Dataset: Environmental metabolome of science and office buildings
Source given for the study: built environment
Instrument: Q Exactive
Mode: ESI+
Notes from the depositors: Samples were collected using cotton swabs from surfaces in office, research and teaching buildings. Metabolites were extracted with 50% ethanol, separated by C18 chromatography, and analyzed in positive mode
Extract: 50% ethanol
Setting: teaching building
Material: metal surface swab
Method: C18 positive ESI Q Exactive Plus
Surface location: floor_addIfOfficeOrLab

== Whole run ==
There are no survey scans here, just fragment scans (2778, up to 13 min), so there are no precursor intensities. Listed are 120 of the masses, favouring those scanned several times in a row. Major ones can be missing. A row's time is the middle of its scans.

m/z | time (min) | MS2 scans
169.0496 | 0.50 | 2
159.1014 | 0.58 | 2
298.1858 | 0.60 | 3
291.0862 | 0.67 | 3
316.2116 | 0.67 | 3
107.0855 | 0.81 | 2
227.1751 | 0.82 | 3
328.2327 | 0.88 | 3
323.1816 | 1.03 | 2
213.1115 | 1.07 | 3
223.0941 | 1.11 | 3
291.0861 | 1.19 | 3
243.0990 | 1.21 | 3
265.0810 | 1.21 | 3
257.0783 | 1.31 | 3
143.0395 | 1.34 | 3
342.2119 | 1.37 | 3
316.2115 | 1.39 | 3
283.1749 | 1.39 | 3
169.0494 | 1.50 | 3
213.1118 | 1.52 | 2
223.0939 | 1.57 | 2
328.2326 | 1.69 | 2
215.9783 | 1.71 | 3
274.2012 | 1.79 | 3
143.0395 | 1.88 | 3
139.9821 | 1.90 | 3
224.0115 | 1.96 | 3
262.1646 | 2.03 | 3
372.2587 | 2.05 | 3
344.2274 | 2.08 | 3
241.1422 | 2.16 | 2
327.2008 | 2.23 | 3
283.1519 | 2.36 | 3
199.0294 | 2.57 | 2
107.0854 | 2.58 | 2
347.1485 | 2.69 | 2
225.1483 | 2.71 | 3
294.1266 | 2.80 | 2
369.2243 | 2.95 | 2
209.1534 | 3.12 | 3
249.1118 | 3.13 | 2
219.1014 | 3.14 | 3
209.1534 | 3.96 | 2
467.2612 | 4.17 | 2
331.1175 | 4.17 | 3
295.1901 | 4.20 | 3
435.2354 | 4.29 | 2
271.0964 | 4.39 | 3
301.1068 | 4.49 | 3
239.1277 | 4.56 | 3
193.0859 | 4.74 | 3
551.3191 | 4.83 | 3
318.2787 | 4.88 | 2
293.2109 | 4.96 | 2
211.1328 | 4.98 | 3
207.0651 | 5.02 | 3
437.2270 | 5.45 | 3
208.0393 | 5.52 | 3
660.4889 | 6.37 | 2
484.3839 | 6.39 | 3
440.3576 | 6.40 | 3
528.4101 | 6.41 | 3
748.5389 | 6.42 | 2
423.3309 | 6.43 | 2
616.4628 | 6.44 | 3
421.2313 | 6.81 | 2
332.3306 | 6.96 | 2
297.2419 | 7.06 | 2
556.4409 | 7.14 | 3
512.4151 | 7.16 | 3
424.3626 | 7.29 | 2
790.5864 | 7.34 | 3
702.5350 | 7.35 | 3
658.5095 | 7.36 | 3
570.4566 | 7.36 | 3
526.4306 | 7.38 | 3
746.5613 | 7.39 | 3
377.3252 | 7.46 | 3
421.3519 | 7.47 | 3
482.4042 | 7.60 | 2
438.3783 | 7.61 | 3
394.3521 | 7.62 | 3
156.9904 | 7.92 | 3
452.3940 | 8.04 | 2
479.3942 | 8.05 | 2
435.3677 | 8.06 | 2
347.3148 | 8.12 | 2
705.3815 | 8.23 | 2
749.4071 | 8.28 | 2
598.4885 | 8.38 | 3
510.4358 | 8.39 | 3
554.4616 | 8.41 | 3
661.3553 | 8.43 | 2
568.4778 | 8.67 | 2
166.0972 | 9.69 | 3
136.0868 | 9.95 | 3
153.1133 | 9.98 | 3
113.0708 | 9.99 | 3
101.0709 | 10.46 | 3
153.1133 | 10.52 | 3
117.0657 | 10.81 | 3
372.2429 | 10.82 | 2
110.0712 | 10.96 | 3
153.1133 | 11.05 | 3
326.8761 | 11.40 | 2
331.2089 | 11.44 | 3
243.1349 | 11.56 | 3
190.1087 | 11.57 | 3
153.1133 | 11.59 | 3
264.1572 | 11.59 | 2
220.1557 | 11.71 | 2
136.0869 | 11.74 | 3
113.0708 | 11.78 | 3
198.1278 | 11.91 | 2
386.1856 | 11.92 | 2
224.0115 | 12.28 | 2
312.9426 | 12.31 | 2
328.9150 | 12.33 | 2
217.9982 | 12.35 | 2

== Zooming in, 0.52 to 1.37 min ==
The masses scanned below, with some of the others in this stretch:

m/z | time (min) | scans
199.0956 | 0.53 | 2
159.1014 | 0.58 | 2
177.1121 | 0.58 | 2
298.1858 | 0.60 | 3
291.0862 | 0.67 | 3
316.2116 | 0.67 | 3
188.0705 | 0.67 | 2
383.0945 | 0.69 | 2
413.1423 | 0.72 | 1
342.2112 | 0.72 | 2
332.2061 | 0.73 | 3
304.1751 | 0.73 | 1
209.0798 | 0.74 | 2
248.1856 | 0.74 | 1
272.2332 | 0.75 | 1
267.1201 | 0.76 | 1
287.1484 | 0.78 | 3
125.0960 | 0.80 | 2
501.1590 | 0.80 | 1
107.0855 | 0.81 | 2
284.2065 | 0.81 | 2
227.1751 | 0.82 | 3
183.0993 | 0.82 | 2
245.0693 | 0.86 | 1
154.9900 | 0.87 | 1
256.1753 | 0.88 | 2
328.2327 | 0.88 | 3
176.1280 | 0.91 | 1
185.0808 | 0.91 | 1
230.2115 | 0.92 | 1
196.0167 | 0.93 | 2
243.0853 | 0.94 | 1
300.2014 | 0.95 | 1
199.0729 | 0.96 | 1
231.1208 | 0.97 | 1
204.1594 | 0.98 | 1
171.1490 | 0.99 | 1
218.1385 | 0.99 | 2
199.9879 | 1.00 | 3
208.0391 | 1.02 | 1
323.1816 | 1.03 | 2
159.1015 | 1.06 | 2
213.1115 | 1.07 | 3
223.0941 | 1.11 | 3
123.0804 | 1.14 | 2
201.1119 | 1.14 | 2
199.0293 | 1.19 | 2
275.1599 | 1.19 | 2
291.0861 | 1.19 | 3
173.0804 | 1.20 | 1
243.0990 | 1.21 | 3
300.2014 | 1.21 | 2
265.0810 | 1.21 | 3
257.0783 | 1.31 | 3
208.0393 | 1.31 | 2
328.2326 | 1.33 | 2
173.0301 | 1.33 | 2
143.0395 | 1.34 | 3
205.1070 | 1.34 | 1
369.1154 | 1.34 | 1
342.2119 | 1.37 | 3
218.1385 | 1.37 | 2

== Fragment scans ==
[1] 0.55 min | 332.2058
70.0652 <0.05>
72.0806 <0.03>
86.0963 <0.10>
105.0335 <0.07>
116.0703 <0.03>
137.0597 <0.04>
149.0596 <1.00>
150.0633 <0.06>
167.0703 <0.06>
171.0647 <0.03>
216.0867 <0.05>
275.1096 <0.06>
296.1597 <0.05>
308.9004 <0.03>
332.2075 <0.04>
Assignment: Tentative composition C16H30NO6+. This scan alone may not settle the call. Confidence 0.66.

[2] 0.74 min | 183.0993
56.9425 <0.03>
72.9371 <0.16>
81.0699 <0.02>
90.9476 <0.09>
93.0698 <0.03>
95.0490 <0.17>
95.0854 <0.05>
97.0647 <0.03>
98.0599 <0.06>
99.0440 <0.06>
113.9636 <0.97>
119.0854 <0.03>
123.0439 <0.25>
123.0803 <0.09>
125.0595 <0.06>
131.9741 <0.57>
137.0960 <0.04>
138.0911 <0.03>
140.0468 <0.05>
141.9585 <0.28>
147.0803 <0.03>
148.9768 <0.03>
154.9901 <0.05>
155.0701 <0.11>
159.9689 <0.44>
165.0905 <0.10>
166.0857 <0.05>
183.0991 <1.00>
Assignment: Tentative composition C6H11N6O+. This scan alone may not settle the call. Some main peaks are unassigned, so the spectrum may be mixed.

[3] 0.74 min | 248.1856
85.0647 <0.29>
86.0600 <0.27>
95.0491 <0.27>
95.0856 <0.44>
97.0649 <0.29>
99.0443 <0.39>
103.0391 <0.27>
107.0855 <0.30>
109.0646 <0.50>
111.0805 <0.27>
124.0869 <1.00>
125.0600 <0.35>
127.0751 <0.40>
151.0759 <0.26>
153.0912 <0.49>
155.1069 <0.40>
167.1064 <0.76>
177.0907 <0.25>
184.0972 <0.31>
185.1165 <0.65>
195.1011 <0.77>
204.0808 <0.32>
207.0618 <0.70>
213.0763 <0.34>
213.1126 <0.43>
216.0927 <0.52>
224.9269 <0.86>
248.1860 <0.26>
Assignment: Tentative composition C12H26NO4+. Confidence 0.59.

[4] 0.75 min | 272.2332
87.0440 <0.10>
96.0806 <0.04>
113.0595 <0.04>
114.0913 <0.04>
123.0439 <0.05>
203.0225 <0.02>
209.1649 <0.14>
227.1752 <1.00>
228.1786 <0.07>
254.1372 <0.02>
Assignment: Neutral losses: C2H7N to 227.1752. Low-mass fragments fit 87.0440 C4H7O2+. Tentative formulas, best first: C14H30N3O2+ 0.33.

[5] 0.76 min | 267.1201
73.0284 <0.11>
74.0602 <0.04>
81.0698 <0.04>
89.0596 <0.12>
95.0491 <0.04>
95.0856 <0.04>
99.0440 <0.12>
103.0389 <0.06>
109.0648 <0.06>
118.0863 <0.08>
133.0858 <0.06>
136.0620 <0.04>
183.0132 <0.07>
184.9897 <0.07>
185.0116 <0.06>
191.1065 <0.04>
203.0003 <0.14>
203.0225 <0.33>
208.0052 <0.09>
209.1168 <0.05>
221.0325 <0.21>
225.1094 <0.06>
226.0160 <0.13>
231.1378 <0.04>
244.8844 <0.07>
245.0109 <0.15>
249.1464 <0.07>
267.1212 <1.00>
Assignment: Neutral losses: C2H2O to 225.1094. Tentative composition C12H20NaO5+. This scan alone may not settle the call.

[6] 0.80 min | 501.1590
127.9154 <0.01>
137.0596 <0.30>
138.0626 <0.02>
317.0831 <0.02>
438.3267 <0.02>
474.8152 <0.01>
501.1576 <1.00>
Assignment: [M+Na]+ of C20H30O13; a weak lead is Kelampayoside A, COc1cc(OC2OC(COC3OCC(O)(CO)C3O)C(O)C(O)C2O)cc(OC)c1OC or something close to it. Confidence 0.60.
Possible structures for C20H30O13 [M+Na]+ (probability):
Kelampayoside A, COc1cc(OC2OC(COC3OCC(O)(CO)C3O)C(O)C(O)C2O)cc(OC)c1OC 10%
COc1cc(OC2OC(COC3OCC(O)C(O)C3O)C(O)C(O)C2O)cc(OC)c1OC 5%
other 85%

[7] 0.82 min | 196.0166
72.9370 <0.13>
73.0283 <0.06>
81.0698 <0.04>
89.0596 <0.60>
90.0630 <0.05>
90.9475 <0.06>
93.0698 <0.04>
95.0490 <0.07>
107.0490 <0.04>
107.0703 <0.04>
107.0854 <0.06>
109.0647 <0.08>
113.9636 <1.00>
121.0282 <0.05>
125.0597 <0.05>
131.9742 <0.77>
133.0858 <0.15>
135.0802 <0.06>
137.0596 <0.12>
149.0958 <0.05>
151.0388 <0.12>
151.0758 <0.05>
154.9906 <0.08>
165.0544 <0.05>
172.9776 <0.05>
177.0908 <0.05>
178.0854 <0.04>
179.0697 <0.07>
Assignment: Likely iron adduct ion: FeC6H10N3O+. Confidence 0.73.

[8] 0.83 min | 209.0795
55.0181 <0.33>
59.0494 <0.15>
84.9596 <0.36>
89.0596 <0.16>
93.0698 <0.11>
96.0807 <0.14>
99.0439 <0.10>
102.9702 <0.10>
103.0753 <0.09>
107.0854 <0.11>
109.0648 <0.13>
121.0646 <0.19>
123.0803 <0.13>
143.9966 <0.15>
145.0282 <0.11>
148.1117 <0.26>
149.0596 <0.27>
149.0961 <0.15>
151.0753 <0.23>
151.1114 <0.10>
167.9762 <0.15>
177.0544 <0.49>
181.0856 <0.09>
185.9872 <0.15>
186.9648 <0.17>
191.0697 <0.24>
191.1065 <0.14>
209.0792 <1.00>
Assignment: Neutral losses: H2O to 191.0697, CH4O to 177.0544, C2H4O2 to 149.0596, C3H2O3 to 123.0803. Low-mass fragments fit 149.0961 C10H13O+, 121.0646 C8H9O+, 89.0596 C4H9O2+, 59.0494 C3H7O+, 55.0181 C3H3O+.

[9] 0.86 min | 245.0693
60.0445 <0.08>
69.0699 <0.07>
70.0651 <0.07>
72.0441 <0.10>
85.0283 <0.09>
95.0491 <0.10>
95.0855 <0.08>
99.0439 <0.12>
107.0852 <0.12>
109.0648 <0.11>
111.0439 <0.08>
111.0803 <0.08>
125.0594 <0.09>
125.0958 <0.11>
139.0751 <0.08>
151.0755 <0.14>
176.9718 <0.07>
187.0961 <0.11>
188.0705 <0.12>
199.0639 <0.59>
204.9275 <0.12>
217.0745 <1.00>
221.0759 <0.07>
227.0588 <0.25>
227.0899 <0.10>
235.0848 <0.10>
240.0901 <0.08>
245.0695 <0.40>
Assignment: Likely metal adduct ion. This scan alone may not settle the call. Confidence 0.83.

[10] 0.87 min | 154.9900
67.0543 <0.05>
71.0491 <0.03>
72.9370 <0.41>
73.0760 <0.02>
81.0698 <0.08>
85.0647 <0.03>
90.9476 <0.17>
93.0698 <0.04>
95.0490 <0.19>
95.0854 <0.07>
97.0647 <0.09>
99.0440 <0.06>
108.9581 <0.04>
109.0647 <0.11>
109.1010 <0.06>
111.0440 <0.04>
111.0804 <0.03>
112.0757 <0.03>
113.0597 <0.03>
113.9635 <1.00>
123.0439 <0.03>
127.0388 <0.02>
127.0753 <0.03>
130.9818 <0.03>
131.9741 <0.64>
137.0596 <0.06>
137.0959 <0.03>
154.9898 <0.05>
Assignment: Likely iron adduct ion: FeC4H7N2O+. Confidence 0.89.

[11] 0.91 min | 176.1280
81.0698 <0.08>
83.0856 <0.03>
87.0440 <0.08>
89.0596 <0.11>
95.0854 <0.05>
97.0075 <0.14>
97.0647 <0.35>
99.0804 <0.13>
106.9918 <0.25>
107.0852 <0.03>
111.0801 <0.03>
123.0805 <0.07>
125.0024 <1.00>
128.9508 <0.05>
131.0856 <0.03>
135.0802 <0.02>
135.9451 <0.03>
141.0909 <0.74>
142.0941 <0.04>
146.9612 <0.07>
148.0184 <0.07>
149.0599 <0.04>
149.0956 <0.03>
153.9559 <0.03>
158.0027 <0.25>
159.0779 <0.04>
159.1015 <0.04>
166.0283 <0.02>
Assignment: Neutral losses: H2O + NH3 to 141.0909. C8H18NO3+; most likely C8H14O3 as [M+NH4]+. No structure assigned. Some main peaks are unassigned, so the spectrum may be mixed.

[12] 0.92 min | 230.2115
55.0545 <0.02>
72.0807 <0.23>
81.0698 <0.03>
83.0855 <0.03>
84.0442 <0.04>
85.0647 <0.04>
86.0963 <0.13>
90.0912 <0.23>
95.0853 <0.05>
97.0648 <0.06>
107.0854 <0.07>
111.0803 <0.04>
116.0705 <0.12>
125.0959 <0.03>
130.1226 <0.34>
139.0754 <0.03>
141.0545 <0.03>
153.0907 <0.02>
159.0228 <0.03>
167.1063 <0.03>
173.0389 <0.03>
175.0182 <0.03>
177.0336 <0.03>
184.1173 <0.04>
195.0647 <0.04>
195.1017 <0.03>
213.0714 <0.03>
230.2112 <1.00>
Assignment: C13H28NO2+; most likely C13H27NO2 as [M+H]+. No structure assigned. Confidence 0.84.

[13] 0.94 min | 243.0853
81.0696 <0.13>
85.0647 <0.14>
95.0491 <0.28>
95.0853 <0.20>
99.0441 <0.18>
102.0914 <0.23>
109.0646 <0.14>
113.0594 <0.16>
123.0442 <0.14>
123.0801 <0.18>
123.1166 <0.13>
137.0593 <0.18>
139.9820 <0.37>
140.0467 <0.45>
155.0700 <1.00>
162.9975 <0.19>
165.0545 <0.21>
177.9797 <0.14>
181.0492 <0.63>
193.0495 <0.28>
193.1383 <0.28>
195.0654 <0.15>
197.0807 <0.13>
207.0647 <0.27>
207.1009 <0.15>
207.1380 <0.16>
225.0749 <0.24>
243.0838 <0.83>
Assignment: Neutral losses: H2O to 225.0749, 2 H2O to 207.0647, CH2O2 to 197.0807. Low-mass fragments fit 155.0700 C8H11O3+, 123.0801 C8H11O+, 99.0441 C5H7O2+, 95.0853 C7H11+, 95.0491 C6H7O+.

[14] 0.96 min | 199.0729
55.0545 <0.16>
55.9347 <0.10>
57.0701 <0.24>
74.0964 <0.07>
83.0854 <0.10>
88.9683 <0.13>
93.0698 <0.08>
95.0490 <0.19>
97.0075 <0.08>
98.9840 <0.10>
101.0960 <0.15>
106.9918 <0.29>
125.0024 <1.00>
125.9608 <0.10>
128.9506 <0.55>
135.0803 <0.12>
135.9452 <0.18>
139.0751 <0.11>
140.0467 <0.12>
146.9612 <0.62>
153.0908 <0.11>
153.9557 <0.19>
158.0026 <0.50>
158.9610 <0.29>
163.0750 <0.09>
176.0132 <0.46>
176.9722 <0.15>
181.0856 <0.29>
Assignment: Neutral losses: H3PO4 to 101.0960. Tentative composition C6H16O5P+. May be an in-source fragment. Some main peaks are unassigned, so the spectrum may be mixed.

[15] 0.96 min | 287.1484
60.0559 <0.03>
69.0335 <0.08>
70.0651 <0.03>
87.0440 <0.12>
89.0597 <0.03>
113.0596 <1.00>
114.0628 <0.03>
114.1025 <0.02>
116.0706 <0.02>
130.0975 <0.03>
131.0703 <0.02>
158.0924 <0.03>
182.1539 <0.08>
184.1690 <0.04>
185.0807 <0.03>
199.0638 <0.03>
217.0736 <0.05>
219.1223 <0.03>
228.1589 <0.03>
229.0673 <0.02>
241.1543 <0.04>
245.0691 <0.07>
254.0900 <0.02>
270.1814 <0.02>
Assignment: Tentatively C=C(C)C(=O)OCCOCCOCCOC(=O)C(=C)C (C14H22O6, [M+H]+). Confidence 0.52.
Possible structures for C14H22O6 [M+H]+ (probability):
C=C(C)C(=O)OCCOCCOCCOC(=O)C(=C)C 52%
other 48%

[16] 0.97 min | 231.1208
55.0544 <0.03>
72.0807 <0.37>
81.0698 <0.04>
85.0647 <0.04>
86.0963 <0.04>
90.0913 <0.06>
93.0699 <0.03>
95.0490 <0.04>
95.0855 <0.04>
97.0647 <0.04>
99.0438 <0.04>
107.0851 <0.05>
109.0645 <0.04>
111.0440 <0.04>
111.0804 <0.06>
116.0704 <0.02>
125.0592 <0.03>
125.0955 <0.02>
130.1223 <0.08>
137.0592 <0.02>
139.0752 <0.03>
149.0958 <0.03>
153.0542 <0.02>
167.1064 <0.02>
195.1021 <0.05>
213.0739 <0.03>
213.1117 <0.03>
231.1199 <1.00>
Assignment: Tentative composition C9H20NaO5+. This ion alone may not settle the call.

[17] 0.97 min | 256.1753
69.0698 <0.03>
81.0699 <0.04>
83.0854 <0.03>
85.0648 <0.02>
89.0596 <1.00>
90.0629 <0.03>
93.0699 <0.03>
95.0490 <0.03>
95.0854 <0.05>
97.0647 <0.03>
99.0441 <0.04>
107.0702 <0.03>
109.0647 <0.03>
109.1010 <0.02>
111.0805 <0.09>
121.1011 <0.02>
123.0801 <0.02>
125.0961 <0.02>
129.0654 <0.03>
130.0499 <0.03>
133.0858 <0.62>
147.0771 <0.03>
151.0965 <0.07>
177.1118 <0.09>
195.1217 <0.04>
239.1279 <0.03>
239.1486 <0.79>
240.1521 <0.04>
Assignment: Neutral losses: NH3 to 239.1486. Assigned ions: 239.1486 C10H23O6+, 177.1118 C8H17O4+, 151.0965 C6H15O4+, 133.0858 C6H13O3+, 111.0805 C7H11O+, 89.0596 C4H9O2+. Tentatively pentaethylene glycol, OCCOCCOCCOCCOCCO (C10H22O6, [M+NH4]+). Confidence 0.63.
Possible structures for C10H22O6 [M+NH4]+ (probability):
pentaethylene glycol, OCCOCCOCCOCCOCCO 63%
other 37%

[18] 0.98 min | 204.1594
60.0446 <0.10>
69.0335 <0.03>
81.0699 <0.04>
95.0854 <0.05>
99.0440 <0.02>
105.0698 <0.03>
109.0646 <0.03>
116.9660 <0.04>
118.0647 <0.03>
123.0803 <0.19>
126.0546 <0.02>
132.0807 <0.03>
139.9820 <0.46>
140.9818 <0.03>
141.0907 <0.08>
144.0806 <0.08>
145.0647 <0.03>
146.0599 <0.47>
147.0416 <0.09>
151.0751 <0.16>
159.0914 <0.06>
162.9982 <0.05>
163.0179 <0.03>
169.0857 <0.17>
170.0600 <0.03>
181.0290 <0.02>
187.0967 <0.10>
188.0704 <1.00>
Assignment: Tentative composition C10H22NO3+. This scan alone may not settle the call. Some main peaks are unassigned, so the spectrum may be mixed.

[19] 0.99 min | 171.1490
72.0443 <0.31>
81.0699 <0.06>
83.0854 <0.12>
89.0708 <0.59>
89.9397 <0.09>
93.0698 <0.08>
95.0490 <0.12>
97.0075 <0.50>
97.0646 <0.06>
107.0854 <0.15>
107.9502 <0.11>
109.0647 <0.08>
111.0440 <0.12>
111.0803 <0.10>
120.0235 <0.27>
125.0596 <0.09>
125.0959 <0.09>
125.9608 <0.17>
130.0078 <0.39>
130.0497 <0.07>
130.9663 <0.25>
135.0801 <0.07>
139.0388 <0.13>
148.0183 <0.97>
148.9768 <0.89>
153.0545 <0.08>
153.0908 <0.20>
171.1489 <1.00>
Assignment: Tentative composition C9H19N2O+. This scan alone may not settle the call. Some main peaks are unassigned, so the spectrum may be mixed.

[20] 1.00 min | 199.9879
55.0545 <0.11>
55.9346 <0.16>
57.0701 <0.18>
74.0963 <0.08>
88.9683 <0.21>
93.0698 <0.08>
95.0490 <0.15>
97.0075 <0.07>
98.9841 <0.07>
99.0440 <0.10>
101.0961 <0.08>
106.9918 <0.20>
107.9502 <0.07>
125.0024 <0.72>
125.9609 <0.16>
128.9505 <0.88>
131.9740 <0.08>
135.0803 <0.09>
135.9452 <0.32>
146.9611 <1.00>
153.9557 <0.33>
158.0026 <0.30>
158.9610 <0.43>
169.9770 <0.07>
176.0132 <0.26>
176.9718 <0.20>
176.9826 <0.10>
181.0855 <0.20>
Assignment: Likely iron adduct ion: FeC5H8N2O3+. Confidence 0.95.

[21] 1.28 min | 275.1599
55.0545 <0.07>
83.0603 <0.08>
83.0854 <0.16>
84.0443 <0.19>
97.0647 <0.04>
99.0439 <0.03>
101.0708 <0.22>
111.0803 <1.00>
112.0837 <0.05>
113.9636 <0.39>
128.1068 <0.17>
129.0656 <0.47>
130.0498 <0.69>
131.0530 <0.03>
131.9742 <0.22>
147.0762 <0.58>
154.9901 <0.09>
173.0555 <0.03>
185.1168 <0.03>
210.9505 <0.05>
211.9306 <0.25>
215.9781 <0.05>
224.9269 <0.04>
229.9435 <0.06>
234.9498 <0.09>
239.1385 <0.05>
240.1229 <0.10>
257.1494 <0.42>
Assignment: Assigned ions: 257.1494 C12H21N2O4+, 147.0762 C5H11N2O3+, 130.0498 C5H8NO3+, 129.0656 C5H9N2O2+, 111.0803 C7H11O+, 101.0708 C4H9N2O+. C12H23N2O5+; most likely C12H22N2O5 as [M+H]+. No structure assigned. Confidence 0.98.
Possible structures for C12H22N2O5 [M+H]+ (probability):
N(2)-(3-hydroxy-3-methylhexanoyl)-glutamine, CCCC(C)(O)CC(=O)NC(CCC(N)=O)C(=O)O 10%
5-amino-2-(3-hydroxyheptanoylamino)-5-oxopentanoic acid, CCCCC(O)CC(=O)NC(CCC(N)=O)C(=O)O (in silico) 3%
other 87%

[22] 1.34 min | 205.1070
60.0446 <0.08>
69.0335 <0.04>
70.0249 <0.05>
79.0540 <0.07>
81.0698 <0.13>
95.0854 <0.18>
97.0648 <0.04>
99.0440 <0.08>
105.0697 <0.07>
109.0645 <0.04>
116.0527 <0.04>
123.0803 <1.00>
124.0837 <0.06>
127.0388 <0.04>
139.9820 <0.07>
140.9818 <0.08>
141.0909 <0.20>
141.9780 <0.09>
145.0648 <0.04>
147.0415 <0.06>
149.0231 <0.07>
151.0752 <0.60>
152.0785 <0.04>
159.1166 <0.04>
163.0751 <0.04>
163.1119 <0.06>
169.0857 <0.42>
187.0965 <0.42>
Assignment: Peaks explained: 187.0965 C9H15O4+, 169.0857 C9H13O3+, 151.0752 C9H11O2+, 141.0909 C8H13O2+, 123.0803 C8H11O+, 95.0854 C7H11+. C9H17O5+; most likely C9H16O5 as [M+H]+. No structure assigned. Confidence 0.99.

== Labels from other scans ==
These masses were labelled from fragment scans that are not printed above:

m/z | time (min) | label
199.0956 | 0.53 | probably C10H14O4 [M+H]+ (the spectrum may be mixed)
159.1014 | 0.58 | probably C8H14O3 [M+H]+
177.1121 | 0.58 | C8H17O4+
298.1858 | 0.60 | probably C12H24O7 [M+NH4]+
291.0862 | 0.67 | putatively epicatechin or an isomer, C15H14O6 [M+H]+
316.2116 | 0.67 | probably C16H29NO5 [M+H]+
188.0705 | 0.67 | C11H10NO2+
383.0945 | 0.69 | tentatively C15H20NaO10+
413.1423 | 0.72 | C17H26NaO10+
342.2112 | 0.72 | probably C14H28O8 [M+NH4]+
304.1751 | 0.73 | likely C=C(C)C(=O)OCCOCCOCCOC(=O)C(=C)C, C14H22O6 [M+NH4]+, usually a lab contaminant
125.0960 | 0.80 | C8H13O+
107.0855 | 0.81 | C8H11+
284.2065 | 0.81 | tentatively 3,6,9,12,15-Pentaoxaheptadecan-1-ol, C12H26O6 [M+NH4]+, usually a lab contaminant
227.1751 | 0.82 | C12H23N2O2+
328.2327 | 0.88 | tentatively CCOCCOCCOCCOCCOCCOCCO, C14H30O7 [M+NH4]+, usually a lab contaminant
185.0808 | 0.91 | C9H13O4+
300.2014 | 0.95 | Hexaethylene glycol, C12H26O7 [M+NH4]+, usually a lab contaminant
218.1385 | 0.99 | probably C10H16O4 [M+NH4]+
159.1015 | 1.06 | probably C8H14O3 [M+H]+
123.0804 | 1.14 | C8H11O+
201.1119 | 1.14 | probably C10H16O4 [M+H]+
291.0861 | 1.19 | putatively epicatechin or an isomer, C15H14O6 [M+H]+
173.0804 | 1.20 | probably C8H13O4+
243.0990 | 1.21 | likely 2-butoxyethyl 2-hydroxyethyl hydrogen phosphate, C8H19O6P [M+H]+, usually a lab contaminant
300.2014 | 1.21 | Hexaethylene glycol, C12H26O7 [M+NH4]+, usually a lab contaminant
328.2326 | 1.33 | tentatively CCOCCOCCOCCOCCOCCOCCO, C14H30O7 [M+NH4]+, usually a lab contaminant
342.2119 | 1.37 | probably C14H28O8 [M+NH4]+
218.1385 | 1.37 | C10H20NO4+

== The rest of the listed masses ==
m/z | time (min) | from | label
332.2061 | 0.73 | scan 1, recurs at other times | tentatively C16H30NO6+ (perhaps background, or a peak's tail)
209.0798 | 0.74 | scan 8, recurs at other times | unknown (perhaps background, or a peak's tail)
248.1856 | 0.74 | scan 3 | tentatively C12H26NO4+
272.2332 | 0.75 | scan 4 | unknown
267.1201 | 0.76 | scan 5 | tentatively C12H20NaO5+
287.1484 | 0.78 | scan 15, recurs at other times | tentatively C=C(C)C(=O)OCCOCCOCCOC(=O)C(=C)C, C14H22O6 [M+H]+, usually a lab contaminant (perhaps background, or a peak's tail)
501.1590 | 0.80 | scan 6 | tentatively Kelampayoside A or an isomer, C20H30O13 [M+Na]+
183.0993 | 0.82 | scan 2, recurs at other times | tentatively C6H11N6O+ (the spectrum may be mixed) (perhaps background, or a peak's tail)
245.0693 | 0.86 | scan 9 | probably a metal adduct ion
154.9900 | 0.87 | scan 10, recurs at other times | probably an iron adduct ion (perhaps background, or a peak's tail)
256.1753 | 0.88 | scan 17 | tentatively pentaethylene glycol, C10H22O6 [M+NH4]+, usually a lab contaminant
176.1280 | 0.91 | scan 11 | probably C8H14O3 [M+NH4]+ (the spectrum may be mixed)
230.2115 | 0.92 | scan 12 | probably C13H27NO2 [M+H]+
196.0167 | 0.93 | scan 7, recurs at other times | probably an iron adduct ion (perhaps background, or a peak's tail)
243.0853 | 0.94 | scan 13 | unknown
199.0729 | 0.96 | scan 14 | tentatively C6H16O5P+ (the spectrum may be mixed)
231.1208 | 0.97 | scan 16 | tentatively C9H20NaO5+
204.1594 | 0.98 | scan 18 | tentatively C10H22NO3+ (the spectrum may be mixed)
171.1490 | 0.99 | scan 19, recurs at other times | tentatively C9H19N2O+ (the spectrum may be mixed) (perhaps background, or a peak's tail)
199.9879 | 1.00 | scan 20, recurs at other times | probably an iron adduct ion (perhaps background, or a peak's tail)
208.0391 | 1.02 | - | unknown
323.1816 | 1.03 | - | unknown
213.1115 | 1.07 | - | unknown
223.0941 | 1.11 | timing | probably [M+Na]+ of the molecule that gives 201.1119 (C10H16O4)
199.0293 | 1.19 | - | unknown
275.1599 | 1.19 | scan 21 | probably C12H22N2O5 [M+H]+
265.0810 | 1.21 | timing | probably [M+Na]+ of the molecule that gives 243.0990 (C8H19O6P), usually a lab contaminant
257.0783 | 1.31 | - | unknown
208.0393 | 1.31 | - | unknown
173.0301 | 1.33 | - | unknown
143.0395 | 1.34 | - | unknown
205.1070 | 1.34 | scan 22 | probably C9H16O5 [M+H]+
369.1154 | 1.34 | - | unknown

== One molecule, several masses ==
- At 1.14 min, 2 masses probably come from one molecule, C10H16O4: 201.1119 [M+H]+ and 223.0941 [M+Na]+.
- At 1.21 min, 2 masses probably come from one molecule, likely 2-butoxyethyl 2-hydroxyethyl hydrogen phosphate (C8H19O6P), usually a lab contaminant: 243.0990 [M+H]+ and 265.0810 [M+Na]+.